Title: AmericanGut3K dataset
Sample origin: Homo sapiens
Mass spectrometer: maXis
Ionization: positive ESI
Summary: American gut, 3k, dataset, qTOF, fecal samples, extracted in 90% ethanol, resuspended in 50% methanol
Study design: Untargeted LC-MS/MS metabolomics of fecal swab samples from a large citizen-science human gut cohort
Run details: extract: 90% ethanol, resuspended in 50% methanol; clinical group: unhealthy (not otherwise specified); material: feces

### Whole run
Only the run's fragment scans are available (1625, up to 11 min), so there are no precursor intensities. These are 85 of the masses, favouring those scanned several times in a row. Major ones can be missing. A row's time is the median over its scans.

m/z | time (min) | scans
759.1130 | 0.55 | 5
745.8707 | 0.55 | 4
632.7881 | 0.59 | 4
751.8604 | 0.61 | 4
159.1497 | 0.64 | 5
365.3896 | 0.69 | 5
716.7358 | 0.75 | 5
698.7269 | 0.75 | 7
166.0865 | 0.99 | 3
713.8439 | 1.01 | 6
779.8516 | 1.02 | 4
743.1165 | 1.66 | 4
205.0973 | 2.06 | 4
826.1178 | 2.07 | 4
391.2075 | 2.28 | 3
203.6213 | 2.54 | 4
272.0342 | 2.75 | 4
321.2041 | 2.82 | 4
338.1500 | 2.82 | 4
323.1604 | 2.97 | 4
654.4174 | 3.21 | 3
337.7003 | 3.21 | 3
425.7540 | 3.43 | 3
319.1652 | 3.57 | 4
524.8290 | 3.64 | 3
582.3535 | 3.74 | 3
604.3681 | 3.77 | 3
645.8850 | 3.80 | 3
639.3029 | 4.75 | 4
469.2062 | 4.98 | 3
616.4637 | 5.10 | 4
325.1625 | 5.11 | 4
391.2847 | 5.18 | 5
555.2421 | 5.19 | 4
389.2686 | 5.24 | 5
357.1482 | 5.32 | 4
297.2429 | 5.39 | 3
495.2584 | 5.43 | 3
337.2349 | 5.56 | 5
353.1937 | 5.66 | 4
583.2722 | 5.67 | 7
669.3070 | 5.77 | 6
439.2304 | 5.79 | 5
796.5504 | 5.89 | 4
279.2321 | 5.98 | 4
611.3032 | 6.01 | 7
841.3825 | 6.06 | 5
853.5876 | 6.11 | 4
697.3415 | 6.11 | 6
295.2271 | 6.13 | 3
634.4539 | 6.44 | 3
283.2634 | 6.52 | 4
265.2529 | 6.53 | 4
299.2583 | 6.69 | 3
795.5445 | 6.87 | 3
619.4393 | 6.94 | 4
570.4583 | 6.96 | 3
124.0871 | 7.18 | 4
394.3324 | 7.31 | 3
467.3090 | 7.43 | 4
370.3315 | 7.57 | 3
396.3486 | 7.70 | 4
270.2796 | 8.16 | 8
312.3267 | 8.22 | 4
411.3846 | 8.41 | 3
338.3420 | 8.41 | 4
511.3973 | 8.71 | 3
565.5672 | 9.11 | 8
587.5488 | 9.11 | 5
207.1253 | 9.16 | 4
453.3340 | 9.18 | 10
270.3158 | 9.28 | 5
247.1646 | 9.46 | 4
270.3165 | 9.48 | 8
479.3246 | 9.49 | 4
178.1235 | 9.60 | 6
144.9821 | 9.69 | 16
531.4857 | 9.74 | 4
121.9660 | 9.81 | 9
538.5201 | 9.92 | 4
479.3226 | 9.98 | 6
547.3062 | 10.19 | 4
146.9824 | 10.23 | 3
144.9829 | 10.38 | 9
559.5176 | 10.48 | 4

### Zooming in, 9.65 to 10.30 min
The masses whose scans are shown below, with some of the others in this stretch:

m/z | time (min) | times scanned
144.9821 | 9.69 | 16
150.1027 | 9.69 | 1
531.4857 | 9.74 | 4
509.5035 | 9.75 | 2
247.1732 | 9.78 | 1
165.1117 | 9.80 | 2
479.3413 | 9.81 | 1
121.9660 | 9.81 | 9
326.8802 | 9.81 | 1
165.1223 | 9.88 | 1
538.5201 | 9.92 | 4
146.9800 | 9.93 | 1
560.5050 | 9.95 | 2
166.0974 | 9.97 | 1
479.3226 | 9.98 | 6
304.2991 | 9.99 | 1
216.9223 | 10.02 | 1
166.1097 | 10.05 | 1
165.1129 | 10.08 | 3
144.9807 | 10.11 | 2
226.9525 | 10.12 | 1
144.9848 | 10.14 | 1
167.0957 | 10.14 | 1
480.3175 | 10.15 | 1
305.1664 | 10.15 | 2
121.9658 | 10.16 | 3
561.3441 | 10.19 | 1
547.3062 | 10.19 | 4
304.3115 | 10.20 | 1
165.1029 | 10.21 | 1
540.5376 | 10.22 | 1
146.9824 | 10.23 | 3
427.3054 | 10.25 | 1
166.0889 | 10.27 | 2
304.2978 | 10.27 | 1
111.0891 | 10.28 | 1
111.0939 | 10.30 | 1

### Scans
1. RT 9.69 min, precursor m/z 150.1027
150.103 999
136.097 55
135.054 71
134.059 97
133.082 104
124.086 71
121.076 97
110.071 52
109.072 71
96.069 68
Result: Composition C8H12N3+; not identified further. A better scan would help confirm this.

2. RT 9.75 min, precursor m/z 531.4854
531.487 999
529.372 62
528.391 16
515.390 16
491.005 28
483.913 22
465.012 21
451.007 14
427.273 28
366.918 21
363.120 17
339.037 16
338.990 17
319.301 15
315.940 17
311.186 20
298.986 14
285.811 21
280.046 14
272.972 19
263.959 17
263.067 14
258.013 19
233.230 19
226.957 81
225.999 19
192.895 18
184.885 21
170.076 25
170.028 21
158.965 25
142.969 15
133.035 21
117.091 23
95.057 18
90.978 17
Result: Ion formula probably C32H64N2NaO2+. Another ion of the same compound would help confirm this.

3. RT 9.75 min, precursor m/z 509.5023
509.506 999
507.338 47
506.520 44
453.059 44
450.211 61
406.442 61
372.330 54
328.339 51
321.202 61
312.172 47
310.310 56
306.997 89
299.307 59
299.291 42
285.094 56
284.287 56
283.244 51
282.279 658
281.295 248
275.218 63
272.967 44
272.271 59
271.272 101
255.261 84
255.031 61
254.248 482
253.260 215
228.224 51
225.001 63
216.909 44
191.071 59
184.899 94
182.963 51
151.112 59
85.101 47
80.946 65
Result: Ion formula probably C32H65N2O2+. A better scan would help confirm this.

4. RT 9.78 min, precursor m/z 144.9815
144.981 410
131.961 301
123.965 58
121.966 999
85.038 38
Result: Reads as inorganic or metal-containing ion. Confidence 0.80.

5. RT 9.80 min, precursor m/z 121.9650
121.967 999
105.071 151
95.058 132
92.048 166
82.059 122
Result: Reads as inorganic or metal-containing ion. A better scan would help confirm this. Confidence 0.62.

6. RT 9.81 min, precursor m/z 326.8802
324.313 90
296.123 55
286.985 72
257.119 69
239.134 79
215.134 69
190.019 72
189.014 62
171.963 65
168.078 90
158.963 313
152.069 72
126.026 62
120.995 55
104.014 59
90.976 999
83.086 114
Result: Reads as inorganic or metal-containing ion. A better scan would help confirm this. Confidence 0.78.

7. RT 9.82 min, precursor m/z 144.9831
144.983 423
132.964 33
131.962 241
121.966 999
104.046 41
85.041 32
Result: Reads as inorganic or metal-containing ion. Confidence 0.80.

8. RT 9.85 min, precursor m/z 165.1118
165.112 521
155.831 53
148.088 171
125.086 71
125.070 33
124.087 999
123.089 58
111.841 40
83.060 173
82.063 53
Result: Ion formula probably C6H14N4Na+. The call may need more than this one scan. Confidence 0.66.
Peak assignments:
165.112 C6H14N4Na+ (precursor)
124.087 C6H10N3+
123.089 C5H12N2Na+ (CH2N2 lost)
83.060 C4H7N2+ (C2H7N2Na lost)
82.063 C3H9NNa+ (C3H5N3 lost)

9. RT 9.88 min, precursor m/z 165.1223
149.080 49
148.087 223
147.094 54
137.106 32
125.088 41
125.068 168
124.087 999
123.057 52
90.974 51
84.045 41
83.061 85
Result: Ion formula probably C9H14N3+. The selected precursor is its M+1 isotope peak. Confidence 0.76.

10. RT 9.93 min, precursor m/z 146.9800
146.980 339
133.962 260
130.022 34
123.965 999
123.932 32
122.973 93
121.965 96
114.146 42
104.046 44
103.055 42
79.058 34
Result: Reads as inorganic or metal-containing ion. Confidence 0.80.

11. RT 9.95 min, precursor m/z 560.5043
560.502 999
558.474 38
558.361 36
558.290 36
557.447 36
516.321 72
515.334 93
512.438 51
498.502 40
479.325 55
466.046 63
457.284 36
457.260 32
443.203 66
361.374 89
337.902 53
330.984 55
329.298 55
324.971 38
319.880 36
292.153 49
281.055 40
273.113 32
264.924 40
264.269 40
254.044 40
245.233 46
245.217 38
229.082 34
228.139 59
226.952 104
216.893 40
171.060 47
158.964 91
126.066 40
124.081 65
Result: Ion formula probably C36H66NO3+. A better scan would help confirm this.

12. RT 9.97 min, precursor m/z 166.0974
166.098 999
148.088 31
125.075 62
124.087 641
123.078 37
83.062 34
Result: Likely formula C8H11N3O ([M+H]+, ion C8H12N3O+). A better scan would help confirm this. Confidence 0.91.
Peak assignments:
166.098 C8H12N3O+ (precursor)
124.087 C6H10N3+ (C2H2O lost)
Possible structures for C8H11N3O [M+H]+ (probability):
N-(2,5-dimethylpyrimidin-4-yl)acetamide, CC(=O)Nc1nc(C)ncc1C (in silico) (0.07)
N-(2,6-dimethylpyrimidin-4-yl)acetamide, CC(=O)Nc1cc(C)nc(C)n1 (in silico) (0.06)
N-(4,6-dimethylpyrimidin-2-yl)acetamide, CC(=O)Nc1nc(C)cc(C)n1 (0.05)
other (0.82)

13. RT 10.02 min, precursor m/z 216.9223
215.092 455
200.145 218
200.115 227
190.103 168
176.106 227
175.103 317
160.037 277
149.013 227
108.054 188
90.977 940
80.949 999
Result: Probably not a sample metabolite as such: salt cluster ion, C2H2O4ClNa4+. A better scan would help confirm this. Confidence 0.95.

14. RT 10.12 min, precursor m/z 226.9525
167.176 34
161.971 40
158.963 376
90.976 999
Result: Reads as salt cluster ion. Confidence 0.97.

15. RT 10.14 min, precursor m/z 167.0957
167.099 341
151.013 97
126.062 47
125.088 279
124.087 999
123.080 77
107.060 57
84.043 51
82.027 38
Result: Unknown.

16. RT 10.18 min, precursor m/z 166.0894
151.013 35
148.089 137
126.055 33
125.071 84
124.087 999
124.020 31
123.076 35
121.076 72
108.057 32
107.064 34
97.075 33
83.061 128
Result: Not annotated.

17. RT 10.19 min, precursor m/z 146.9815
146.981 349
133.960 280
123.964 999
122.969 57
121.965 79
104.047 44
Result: Reads as inorganic or metal-containing ion. Confidence 0.80.

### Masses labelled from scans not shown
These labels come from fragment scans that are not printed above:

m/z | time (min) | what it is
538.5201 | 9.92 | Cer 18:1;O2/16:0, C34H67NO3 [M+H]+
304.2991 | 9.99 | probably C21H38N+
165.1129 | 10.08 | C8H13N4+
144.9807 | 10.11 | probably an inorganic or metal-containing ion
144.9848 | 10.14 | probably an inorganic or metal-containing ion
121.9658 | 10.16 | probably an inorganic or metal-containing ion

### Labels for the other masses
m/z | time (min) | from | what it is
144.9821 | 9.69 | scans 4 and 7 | probably an inorganic or metal-containing ion
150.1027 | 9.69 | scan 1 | probably C8H12N3+
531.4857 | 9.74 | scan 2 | tentatively C32H64N2NaO2+
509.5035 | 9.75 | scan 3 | tentatively C32H65N2O2+
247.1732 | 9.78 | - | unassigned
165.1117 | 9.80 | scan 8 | tentatively C6H14N4Na+
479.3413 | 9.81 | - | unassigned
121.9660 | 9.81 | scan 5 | probably an inorganic or metal-containing ion
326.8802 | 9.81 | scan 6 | probably an inorganic or metal-containing ion
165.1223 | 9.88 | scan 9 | perhaps an isotope peak of C9H14N3+
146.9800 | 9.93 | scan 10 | probably an inorganic or metal-containing ion
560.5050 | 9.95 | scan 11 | tentatively C36H66NO3+
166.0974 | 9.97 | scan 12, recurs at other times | probably C8H11N3O [M+H]+ (perhaps background, or a peak's tail)
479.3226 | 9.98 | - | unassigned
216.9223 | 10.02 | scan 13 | probably a salt cluster ion
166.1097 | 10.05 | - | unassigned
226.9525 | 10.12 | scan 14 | probably a salt cluster ion
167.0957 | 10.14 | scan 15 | unassigned
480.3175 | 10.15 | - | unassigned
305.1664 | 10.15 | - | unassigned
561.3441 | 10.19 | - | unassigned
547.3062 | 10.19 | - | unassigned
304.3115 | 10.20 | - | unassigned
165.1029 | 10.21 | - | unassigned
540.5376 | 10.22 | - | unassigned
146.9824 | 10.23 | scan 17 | probably an inorganic or metal-containing ion
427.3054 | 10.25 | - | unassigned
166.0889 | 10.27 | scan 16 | unassigned
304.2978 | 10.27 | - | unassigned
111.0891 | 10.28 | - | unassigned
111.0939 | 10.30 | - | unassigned